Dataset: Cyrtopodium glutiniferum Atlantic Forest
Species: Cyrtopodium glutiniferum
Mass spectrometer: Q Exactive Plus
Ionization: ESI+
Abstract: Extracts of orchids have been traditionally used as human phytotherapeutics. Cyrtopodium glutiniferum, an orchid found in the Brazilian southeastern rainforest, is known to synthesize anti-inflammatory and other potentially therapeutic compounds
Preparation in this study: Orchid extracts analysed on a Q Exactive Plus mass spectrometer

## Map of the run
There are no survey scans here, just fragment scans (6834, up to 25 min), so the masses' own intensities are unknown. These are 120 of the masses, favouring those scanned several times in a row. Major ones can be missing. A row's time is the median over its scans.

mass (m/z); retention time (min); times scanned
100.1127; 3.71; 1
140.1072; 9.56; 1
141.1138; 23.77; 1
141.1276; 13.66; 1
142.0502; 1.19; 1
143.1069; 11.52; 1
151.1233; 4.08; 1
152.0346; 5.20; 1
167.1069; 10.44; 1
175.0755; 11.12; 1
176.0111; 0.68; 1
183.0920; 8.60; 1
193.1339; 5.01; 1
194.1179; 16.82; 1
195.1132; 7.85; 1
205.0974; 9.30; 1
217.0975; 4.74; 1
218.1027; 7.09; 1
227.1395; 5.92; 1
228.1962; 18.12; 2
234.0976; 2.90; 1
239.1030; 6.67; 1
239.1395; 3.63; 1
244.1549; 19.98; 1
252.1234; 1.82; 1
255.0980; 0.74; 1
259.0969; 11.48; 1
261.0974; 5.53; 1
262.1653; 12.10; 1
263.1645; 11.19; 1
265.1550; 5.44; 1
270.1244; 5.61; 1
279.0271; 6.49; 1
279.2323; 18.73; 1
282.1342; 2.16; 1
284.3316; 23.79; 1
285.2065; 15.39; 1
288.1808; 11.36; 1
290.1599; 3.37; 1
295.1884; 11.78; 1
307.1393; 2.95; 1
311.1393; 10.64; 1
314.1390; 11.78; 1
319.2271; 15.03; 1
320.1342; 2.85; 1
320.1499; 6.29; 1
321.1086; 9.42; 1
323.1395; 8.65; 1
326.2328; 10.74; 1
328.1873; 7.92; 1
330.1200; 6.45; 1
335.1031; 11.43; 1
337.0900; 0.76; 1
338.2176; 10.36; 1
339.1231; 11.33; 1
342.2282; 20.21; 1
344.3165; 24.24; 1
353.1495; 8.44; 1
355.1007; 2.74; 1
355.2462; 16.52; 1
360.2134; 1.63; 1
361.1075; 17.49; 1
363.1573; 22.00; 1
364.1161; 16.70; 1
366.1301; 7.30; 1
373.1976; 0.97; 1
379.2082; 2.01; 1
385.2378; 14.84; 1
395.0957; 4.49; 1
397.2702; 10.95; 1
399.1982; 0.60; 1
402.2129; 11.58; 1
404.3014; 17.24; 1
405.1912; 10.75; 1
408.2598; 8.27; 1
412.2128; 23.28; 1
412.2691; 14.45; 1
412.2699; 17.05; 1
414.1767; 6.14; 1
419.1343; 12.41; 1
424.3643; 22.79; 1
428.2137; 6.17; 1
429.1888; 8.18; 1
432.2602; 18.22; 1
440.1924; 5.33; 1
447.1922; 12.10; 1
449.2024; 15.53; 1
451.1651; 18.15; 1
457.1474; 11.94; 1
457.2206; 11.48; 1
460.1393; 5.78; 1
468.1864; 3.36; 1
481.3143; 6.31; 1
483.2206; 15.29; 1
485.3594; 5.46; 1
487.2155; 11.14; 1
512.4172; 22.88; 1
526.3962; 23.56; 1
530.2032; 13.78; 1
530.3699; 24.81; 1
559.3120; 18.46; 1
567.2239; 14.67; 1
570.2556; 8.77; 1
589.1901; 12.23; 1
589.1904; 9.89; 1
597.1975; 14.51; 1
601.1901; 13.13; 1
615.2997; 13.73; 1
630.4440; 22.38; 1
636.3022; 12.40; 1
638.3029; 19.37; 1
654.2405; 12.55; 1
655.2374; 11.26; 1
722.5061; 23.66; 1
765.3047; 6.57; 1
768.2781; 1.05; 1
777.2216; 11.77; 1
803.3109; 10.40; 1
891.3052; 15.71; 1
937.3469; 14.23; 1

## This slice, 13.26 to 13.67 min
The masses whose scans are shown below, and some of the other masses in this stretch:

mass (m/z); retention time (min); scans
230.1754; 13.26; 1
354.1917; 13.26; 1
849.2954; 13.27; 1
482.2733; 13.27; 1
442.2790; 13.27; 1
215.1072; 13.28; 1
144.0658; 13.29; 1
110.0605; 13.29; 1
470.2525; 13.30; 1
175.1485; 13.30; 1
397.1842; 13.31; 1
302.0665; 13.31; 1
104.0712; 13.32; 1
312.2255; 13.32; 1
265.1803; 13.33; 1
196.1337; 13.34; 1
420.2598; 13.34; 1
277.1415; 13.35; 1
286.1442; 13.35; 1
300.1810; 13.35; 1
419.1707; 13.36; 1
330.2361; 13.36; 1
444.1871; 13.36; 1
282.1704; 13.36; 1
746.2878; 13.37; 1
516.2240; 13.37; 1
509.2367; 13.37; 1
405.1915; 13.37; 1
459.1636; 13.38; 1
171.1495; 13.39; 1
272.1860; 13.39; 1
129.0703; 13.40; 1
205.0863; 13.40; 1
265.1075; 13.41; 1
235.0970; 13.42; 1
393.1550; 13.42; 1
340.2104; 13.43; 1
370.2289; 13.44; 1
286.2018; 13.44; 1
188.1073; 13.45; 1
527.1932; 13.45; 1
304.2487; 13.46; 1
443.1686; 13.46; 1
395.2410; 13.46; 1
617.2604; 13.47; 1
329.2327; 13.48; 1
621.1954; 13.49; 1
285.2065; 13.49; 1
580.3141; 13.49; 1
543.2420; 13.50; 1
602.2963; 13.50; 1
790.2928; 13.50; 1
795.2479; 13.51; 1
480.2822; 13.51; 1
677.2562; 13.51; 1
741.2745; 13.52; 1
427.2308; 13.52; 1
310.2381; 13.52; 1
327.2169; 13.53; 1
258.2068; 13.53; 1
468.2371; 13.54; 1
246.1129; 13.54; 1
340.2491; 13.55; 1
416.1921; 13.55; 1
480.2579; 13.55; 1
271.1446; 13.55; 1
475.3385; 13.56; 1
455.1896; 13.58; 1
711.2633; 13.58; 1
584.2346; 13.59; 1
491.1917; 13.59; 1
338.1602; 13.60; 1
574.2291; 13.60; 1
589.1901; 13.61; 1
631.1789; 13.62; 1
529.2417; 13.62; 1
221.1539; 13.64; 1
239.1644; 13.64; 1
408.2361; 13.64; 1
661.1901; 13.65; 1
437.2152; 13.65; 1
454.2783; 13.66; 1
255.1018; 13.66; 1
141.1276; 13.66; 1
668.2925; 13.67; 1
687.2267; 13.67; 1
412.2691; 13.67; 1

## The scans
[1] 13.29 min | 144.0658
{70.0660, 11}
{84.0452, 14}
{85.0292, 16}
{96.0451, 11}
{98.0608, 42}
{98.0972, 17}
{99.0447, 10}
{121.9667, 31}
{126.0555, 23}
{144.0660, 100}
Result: The ion is C6H10NO3+.
Assigned peaks: 70.0660 C4H8N+; 84.0452 C4H6NO+; 85.0292 C4H5O2+; 96.0451 C5H6NO+; 98.0608 C5H8NO+; 99.0447 C5H7O2+; 126.0555 C6H8NO2+; 144.0660 C6H10NO3+ precursor

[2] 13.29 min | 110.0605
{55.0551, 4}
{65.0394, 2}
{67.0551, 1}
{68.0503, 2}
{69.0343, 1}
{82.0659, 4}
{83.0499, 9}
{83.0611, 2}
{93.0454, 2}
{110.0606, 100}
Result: The ion is C6H8NO+.
Assigned peaks: 55.0551 C4H7+; 65.0394 C5H5+; 67.0551 C5H7+; 68.0503 C4H6N+; 69.0343 C4H5O+; 82.0659 C5H8N+; 83.0499 C5H7O+; 110.0606 C6H8NO+ precursor

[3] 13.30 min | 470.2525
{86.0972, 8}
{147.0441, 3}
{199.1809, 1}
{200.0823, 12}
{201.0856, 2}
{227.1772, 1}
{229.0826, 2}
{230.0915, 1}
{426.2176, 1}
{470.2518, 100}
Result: Small ions: 86.0972 C5H12N+. Formula: undetermined. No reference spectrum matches.

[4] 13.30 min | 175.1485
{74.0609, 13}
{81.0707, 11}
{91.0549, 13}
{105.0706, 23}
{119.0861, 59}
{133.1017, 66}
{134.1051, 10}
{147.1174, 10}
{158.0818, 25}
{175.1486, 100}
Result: The ion is C13H19+.
Assigned peaks: 81.0707 C6H9+; 91.0549 C7H7+; 105.0706 C8H9+; 119.0861 C9H11+; 133.1017 C10H13+; 147.1174 C11H15+; 175.1486 C13H19+ precursor

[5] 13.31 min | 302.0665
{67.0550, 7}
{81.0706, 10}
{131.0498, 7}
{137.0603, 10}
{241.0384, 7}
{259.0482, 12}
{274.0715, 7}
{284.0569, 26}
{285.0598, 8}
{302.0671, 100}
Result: Likely formula C15H11NO6 ([M+H]+, ion C15H12NO6+).
Assigned peaks: 67.0550 C5H7+; 131.0498 C9H7O+; 241.0384 C13H7NO4+•; 259.0482 C13H9NO5+•; 274.0715 C14H12NO5+; 284.0569 C15H10NO5+; 302.0671 C15H12NO6+ precursor

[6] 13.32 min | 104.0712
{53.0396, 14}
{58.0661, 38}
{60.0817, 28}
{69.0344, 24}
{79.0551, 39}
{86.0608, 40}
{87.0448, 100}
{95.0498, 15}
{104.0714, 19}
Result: Likely formula C4H9NO2 ([M+H]+, ion C4H10NO2+).
Possible structures for C4H9NO2 [M+H]+ (probability): gamma-Aminobutyric acid, NCCCC(=O)O: 0.16; not listed: 0.84
Assigned peaks: 58.0661 C3H8N+; 60.0817 C3H10N+; 69.0344 C4H5O+; 86.0608 C4H8NO+; 87.0448 C4H7O2+; 104.0714 C4H10NO2+ precursor

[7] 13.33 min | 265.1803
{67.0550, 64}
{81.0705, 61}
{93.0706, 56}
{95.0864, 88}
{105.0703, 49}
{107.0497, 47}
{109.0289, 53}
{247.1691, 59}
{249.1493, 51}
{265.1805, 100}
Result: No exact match. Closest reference: FA 18:3;O2 ([M+H-H2O]+ 293.2111), shifted by -28.0313 (-C2H4). That gives C16H25O3+. The scaffold is a hypothesis.
Assigned peaks: 67.0550 C5H7+; 81.0705 C6H9+; 93.0706 C7H9+; 95.0864 C7H11+; 105.0703 C8H9+; 107.0497 C7H7O+; 265.1805 C16H25O3+ precursor

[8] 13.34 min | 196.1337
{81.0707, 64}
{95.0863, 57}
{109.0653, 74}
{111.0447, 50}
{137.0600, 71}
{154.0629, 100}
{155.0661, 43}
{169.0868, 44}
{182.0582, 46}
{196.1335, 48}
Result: The ion is C11H18NO2+.
Assigned peaks: 81.0707 C6H9+; 95.0863 C7H11+; 109.0653 C7H9O+; 111.0447 C6H7O2+; 137.0600 C8H9O2+; 196.1335 C11H18NO2+ precursor

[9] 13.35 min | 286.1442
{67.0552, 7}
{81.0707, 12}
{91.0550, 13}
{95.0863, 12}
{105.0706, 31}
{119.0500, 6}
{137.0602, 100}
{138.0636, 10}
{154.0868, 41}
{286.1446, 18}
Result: Likely formula C17H19NO3 ([M+H]+, ion C17H20NO3+). Class: Phenols.
Possible structures for C17H19NO3 [M+H]+ (probability): N-[2-(3,4-dihydroxyphenyl)ethyl]-3-phenylpropanamide, O=C(CCc1ccccc1)NCCc1ccc(O)c(O)c1: 0.24; not listed: 0.76
Assigned peaks: 67.0552 C5H7+; 81.0707 C6H9+; 91.0550 C7H7+; 95.0863 C7H11+; 105.0706 C8H9+; 119.0500 C8H7O+; 137.0602 C8H9O2+; 154.0868 C8H12NO2+; 286.1446 C17H20NO3+ precursor

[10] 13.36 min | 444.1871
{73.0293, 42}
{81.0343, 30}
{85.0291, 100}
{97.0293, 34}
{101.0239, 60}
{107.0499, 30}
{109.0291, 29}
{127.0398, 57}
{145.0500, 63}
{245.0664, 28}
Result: Likely formula C20H26O10 ([M+NH4]+, ion C20H30NO10+).
Assigned peaks: 73.0293 C3H5O2+; 81.0343 C5H5O+; 85.0291 C4H5O2+; 97.0293 C5H5O2+; 101.0239 C4H5O3+; 107.0499 C7H7O+; 109.0291 C6H5O2+; 127.0398 C6H7O3+; 145.0500 C6H9O4+; 245.0664 C10H13O7+

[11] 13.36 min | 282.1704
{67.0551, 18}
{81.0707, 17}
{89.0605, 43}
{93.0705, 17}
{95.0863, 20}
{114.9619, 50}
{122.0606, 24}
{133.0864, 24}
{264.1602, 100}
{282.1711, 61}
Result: The ion is C15H24NO4+.
Assigned peaks: 67.0551 C5H7+; 81.0707 C6H9+; 93.0705 C7H9+; 95.0863 C7H11+; 122.0606 C7H8NO+; 264.1602 C15H22NO3+; 282.1711 C15H24NO4+ precursor

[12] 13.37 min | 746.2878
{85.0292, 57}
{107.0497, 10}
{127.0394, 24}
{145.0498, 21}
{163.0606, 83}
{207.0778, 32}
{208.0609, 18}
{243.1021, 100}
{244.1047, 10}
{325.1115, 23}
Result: The ion is C33H48NO18+. Class: Stilbenes.
Assigned peaks: 85.0292 C4H5O2+; 107.0497 C7H7O+; 127.0394 C6H7O3+; 145.0498 C6H9O4+; 163.0606 C6H11O5+; 208.0609 C10H10NO4+; 243.1021 C15H15O3+; 325.1115 C22H15NO2+•

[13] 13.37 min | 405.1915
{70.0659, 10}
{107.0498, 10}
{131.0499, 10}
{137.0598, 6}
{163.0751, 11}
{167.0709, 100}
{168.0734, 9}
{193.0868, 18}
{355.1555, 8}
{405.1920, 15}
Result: The ion is C22H29O7+.
Assigned peaks: 107.0498 C7H7O+; 131.0499 C9H7O+; 137.0598 C8H9O2+; 167.0709 C9H11O3+; 193.0868 C11H13O3+; 355.1555 C21H23O5+; 405.1920 C22H29O7+ precursor

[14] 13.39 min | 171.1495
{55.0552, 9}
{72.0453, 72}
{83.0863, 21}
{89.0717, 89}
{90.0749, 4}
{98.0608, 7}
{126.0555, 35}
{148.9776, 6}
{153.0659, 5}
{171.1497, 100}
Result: Likely formula C9H18N2O ([M+H]+, ion C9H19N2O+).
Possible structures for C9H18N2O [M+H]+ (probability): 3-Cyclohexyl-1,1-dimethylurea, CN(C)C(=O)NC1CCCCC1: 0.20; not listed: 0.80
Assigned peaks: 55.0552 C4H7+; 72.0453 C3H6NO+; 83.0863 C6H11+; 89.0717 C3H9N2O+; 98.0608 C5H8NO+; 171.1497 C9H19N2O+ precursor

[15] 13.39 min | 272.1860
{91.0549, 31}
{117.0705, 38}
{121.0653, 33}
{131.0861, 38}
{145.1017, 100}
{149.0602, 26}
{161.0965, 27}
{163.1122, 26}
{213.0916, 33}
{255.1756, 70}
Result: Likely formula C14H22O4 ([M+NH4]+, ion C14H26NO4+).
Assigned peaks: 91.0549 C7H7+; 117.0705 C9H9+; 121.0653 C8H9O+; 131.0861 C10H11+; 145.1017 C11H13+; 149.0602 C9H9O2+; 161.0965 C11H13O+; 163.1122 C11H15O+

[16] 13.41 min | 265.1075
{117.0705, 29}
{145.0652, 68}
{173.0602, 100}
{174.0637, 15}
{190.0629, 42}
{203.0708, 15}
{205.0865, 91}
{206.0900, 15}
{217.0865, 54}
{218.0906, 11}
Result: The ion is C14H17O5+.
Assigned peaks: 117.0705 C9H9+; 145.0652 C10H9O+; 173.0602 C11H9O2+; 190.0629 C11H10O3+•; 203.0708 C12H11O3+; 205.0865 C12H13O3+; 217.0865 C13H13O3+

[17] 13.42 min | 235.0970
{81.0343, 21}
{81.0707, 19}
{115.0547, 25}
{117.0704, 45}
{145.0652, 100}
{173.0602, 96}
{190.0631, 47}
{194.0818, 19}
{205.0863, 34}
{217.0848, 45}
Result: The ion is C13H15O4+.
Assigned peaks: 81.0343 C5H5O+; 81.0707 C6H9+; 115.0547 C9H7+; 117.0704 C9H9+; 145.0652 C10H9O+; 173.0602 C11H9O2+; 190.0631 C11H10O3+•; 205.0863 C12H13O3+

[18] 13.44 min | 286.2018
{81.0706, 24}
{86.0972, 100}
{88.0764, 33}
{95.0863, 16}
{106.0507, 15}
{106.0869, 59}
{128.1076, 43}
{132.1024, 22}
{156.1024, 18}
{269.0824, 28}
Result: The ion is C15H28NO4+.
Assigned peaks: 81.0706 C6H9+; 86.0972 C5H12N+; 88.0764 C4H10NO+; 95.0863 C7H11+; 106.0507 C3H8NO3+; 106.0869 C4H12NO2+; 128.1076 C7H14NO+; 132.1024 C6H14NO2+; 156.1024 C8H14NO2+

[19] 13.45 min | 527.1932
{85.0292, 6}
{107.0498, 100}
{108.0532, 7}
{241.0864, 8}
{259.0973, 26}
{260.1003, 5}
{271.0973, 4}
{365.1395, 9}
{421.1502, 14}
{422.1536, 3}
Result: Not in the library, but it fragments like a known compound (COc1ccc(CCC(=O)c2c(O)cc(O)cc2OC2OC(CO)C(O)C(O)C2O)cc1) offset by +76.0313 = +C6H4. Ion C28H31O10+, neutral C28H30O10. Treat the relationship as a lead only.
Assigned peaks: 85.0292 C4H5O2+; 107.0498 C7H7O+; 241.0864 C15H13O3+; 259.0973 C15H15O4+; 271.0973 C16H15O4+; 365.1395 C22H21O5+

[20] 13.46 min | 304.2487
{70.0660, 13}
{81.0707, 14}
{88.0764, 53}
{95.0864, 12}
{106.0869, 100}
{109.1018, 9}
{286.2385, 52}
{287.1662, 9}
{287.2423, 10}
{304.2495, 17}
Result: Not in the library, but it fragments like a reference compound (O=C(CCCCCCCCCO)N(CCO)CCO) offset by +28.0313 = +C2H4. Formula C16H33NO4, [M+H]+. The scaffold is a hypothesis.
Assigned peaks: 70.0660 C4H8N+; 81.0707 C6H9+; 88.0764 C4H10NO+; 95.0864 C7H11+; 106.0869 C4H12NO2+; 109.1018 C8H13+; 286.2385 C16H32NO3+; 304.2495 C16H34NO4+ precursor

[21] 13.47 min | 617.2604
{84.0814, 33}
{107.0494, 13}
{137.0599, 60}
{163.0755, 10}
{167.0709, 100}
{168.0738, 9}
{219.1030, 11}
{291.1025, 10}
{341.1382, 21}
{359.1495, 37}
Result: Small ions: 107.0494 C7H7O+, 84.0814 C5H10N+. Formula: undetermined. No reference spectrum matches.

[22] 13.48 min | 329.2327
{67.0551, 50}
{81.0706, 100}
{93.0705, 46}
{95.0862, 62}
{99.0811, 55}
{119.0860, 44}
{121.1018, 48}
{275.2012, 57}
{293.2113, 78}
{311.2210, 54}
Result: The ion is C18H33O5+.
Assigned peaks: 67.0551 C5H7+; 81.0706 C6H9+; 93.0705 C7H9+; 95.0862 C7H11+; 99.0811 C6H11O+; 119.0860 C9H11+; 121.1018 C9H13+; 275.2012 C18H27O2+

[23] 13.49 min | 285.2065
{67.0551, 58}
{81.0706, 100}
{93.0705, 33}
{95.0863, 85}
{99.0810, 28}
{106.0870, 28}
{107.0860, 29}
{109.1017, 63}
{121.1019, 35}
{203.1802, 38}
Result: The ion is C16H29O4+.
Assigned peaks: 67.0551 C5H7+; 81.0706 C6H9+; 93.0705 C7H9+; 95.0863 C7H11+; 99.0810 C6H11O+; 107.0860 C8H11+; 109.1017 C8H13+; 121.1019 C9H13+; 203.1802 C15H23+

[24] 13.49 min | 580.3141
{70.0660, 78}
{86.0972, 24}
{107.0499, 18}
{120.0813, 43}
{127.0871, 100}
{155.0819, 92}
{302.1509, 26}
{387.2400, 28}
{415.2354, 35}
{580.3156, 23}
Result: Likely formula C31H41N5O6 ([M+H]+, ion C31H42N5O6+). Class: Polypeptides.
Possible structures for C31H41N5O6 [M+H]+ (probability): CCC(C)C(NC(=O)C(Cc1ccccc1)NC(=O)C1CCCN1C(=O)CN)C(=O)NC(Cc1ccccc1)C(=O)O (in silico): 0.12; not listed: 0.88
Assigned peaks: 70.0660 C4H8N+; 86.0972 C5H12N+; 107.0499 C7H7O+; 120.0813 C8H10N+; 127.0871 C6H11N2O+; 155.0819 C7H11N2O2+; 302.1509 C16H20N3O3+; 387.2400 C21H31N4O3+; 415.2354 C22H31N4O4+; 580.3156 C31H42N5O6+ precursor

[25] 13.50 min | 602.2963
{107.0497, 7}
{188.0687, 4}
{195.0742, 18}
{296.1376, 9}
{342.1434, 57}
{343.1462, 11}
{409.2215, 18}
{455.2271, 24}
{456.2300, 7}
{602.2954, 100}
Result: Elutes with scan 24, and the two masses fit one molecule, C31H41N5O6, as [M+H]+ there and [M+Na]+ here. That would make the ion C31H41N5NaO6+.
Assigned peaks: 107.0497 C7H7O+; 188.0687 C9H11NNaO2+; 409.2215 C18H32N3NaO6+•; 602.2954 C31H41N5NaO6+ precursor

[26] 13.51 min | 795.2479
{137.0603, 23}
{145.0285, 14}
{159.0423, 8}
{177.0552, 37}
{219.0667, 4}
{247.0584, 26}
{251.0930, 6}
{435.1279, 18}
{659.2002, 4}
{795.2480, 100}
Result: Likely formula C38H44O17 ([M+Na]+, ion C38H44NaO17+).
Assigned peaks: 137.0603 C8H9O2+; 145.0285 C9H5O2+; 159.0423 C8H8NaO2+; 177.0552 C10H9O3+; 219.0667 C12H11O4+; 247.0584 C11H12NaO5+; 251.0930 C13H15O5+; 435.1279 C19H24NaO10+; 659.2002 C32H35O15+; 795.2480 C38H44NaO17+ precursor

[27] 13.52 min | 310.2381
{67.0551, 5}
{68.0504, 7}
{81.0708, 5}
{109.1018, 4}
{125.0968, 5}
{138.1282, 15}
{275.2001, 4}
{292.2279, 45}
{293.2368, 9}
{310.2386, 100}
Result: The ion is C18H32NO3+.
Assigned peaks: 67.0551 C5H7+; 68.0504 C4H6N+; 81.0708 C6H9+; 109.1018 C8H13+; 125.0968 C8H13O+; 138.1282 C9H16N+; 292.2279 C18H30NO2+; 293.2368 C18H31NO2+•; 310.2386 C18H32NO3+ precursor

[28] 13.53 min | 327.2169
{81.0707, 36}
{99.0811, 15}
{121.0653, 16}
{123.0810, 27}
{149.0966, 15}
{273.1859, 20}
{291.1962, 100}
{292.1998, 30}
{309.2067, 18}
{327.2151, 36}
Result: The ion is C18H31O5+.
Assigned peaks: 81.0707 C6H9+; 99.0811 C6H11O+; 121.0653 C8H9O+; 123.0810 C8H11O+; 149.0966 C10H13O+; 273.1859 C18H25O2+; 291.1962 C18H27O3+; 309.2067 C18H29O4+; 327.2151 C18H31O5+ precursor

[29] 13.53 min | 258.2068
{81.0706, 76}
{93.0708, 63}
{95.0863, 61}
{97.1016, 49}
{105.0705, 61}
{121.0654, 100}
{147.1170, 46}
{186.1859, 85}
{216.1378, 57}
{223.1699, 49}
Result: The ion is C14H28NO3+.
Assigned peaks: 81.0706 C6H9+; 93.0708 C7H9+; 95.0863 C7H11+; 97.1016 C7H13+; 105.0705 C8H9+; 121.0654 C8H9O+; 147.1170 C11H15+; 186.1859 C11H24NO+; 223.1699 C14H23O2+

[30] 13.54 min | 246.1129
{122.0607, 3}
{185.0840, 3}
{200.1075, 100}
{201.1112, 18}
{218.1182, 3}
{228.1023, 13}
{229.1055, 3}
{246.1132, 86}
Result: The ion is C14H16NO3+.
Assigned peaks: 200.1075 C13H14NO+; 228.1023 C14H14NO2+; 246.1132 C14H16NO3+ precursor

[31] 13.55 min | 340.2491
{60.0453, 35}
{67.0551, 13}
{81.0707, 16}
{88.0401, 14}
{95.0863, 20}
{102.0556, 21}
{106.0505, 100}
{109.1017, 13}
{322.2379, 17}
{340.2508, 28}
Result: Likely formula C19H33NO4 ([M+H]+, ion C19H34NO4+). Class: Carboxylic acids and derivatives.
Assigned peaks: 60.0453 C2H6NO+; 67.0551 C5H7+; 81.0707 C6H9+; 88.0401 C3H6NO2+; 95.0863 C7H11+; 102.0556 C4H8NO2+; 106.0505 C3H8NO3+; 109.1017 C8H13+; 340.2508 C19H34NO4+ precursor

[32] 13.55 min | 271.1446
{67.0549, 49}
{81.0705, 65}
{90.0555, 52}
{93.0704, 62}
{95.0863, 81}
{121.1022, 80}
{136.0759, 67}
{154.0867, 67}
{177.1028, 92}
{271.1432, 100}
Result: Ion formula probably C16H19N2O2+. The call may need more than this one scan.
Assigned peaks: 67.0549 C5H7+; 81.0705 C6H9+; 90.0555 C3H8NO2+; 93.0704 C7H9+; 95.0863 C7H11+; 121.1022 C9H13+; 136.0759 C8H10NO+; 154.0867 C8H12NO2+; 177.1028 C10H13N2O+; 271.1432 C16H19N2O2+ precursor

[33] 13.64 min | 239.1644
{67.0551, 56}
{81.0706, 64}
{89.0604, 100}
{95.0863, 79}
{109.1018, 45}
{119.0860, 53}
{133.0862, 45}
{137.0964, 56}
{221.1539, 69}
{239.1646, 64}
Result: The ion is C14H23O3+.
Assigned peaks: 67.0551 C5H7+; 81.0706 C6H9+; 95.0863 C7H11+; 109.1018 C8H13+; 119.0860 C9H11+; 137.0964 C9H13O+; 221.1539 C14H21O2+; 239.1646 C14H23O3+ precursor

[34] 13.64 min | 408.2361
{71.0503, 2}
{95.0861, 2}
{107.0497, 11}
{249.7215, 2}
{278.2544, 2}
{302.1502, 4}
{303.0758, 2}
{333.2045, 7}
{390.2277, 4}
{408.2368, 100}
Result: Ion formula probably C20H35NNaO6+.
Assigned peaks: 71.0503 C4H7O+; 95.0861 C7H11+; 107.0497 C7H7O+; 333.2045 C18H30NaO4+; 390.2277 C20H33NNaO5+; 408.2368 C20H35NNaO6+ precursor

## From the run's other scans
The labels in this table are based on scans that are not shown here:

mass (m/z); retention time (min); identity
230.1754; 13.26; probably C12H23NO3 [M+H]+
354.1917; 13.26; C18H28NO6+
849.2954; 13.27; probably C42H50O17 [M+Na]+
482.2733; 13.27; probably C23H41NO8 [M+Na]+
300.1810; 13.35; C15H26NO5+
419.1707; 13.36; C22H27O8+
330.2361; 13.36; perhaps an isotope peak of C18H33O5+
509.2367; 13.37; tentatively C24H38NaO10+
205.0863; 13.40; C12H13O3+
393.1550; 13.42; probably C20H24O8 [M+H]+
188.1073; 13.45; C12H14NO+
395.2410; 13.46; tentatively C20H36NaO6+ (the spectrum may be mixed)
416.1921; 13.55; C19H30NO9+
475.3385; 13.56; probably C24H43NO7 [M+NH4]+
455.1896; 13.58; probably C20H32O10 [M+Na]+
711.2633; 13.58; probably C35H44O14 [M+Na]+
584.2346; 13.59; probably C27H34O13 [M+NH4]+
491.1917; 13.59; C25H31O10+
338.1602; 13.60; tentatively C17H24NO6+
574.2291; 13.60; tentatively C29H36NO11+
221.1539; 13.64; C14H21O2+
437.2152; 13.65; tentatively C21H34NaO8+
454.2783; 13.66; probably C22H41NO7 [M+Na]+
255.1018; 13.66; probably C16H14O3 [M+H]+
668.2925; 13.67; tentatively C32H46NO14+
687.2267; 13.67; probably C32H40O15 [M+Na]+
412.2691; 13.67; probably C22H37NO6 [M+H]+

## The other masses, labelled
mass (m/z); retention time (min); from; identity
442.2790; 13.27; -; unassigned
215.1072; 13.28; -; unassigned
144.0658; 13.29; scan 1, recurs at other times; C6H10NO3+ (perhaps background, or a peak's tail)
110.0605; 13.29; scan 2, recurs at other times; C6H8NO+ (perhaps background, or a peak's tail)
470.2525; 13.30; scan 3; unassigned
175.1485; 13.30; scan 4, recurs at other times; C13H19+ (perhaps background, or a peak's tail)
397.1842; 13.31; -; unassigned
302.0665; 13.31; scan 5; probably C15H11NO6 [M+H]+
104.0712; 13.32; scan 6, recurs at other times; probably C4H9NO2 [M+H]+ (perhaps background, or a peak's tail)
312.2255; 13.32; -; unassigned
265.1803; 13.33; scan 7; C16H25O3+
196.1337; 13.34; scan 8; C11H18NO2+
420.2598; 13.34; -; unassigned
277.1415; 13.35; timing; probably [M+Na]+ of the molecule that gives 272.1860 (C14H22O4)
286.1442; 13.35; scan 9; probably C17H19NO3 [M+H]+
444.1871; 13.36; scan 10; probably C20H26O10 [M+NH4]+
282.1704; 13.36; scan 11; C15H24NO4+
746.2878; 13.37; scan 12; C33H48NO18+
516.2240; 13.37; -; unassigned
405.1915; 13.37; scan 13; C22H29O7+
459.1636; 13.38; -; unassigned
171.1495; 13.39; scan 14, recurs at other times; probably C9H18N2O [M+H]+ (perhaps background, or a peak's tail)
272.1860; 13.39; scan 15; probably C14H22O4 [M+NH4]+
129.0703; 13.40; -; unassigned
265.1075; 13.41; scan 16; C14H17O5+
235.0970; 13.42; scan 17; C13H15O4+
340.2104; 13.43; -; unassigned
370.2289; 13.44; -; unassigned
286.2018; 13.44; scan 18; C15H28NO4+
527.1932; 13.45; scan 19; C28H31O10+
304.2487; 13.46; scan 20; probably C16H33NO4 [M+H]+
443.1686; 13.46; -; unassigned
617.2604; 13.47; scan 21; unassigned
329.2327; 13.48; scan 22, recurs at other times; C18H33O5+ (perhaps background, or a peak's tail)
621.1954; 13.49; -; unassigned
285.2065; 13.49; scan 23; C16H29O4+
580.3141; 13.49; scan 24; probably C31H41N5O6 [M+H]+
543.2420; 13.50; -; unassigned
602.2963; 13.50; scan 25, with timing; probably [M+Na]+ of the molecule that gives 580.3141 (C31H41N5O6)
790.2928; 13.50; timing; probably [M+NH4]+ of the molecule that gives 795.2479 (C38H44O17)
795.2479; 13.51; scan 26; probably C38H44O17 [M+Na]+
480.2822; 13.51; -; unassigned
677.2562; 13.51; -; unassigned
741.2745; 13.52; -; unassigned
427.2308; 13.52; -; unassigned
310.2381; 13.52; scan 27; C18H32NO3+
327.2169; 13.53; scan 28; C18H31O5+
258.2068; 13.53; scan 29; C14H28NO3+
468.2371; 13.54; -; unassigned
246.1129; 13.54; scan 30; C14H16NO3+
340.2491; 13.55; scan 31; probably C19H33NO4 [M+H]+
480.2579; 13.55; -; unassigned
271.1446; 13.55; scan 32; tentatively C16H19N2O2+
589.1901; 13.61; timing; probably [M+Na]+ of the molecule that gives 584.2346 (C27H34O13)
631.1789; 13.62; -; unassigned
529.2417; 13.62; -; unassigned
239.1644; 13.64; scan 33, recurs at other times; C14H23O3+ (perhaps background, or a peak's tail)
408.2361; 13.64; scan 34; tentatively C20H35NNaO6+
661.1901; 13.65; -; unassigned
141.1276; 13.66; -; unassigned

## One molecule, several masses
- At 13.39 min, 2 masses probably come from one molecule, C14H22O4: 272.1860 [M+NH4]+ and 277.1415 [M+Na]+.
- At 13.49 min, 2 masses probably come from one molecule, C31H41N5O6: 580.3141 [M+H]+ and 602.2963 [M+Na]+.
- At 13.51 min, 2 masses probably come from one molecule, C38H44O17: 795.2479 [M+Na]+ and 790.2928 [M+NH4]+.
- At 13.59 min, 2 masses probably come from one molecule, C27H34O13: 584.2346 [M+NH4]+ and 589.1901 [M+Na]+.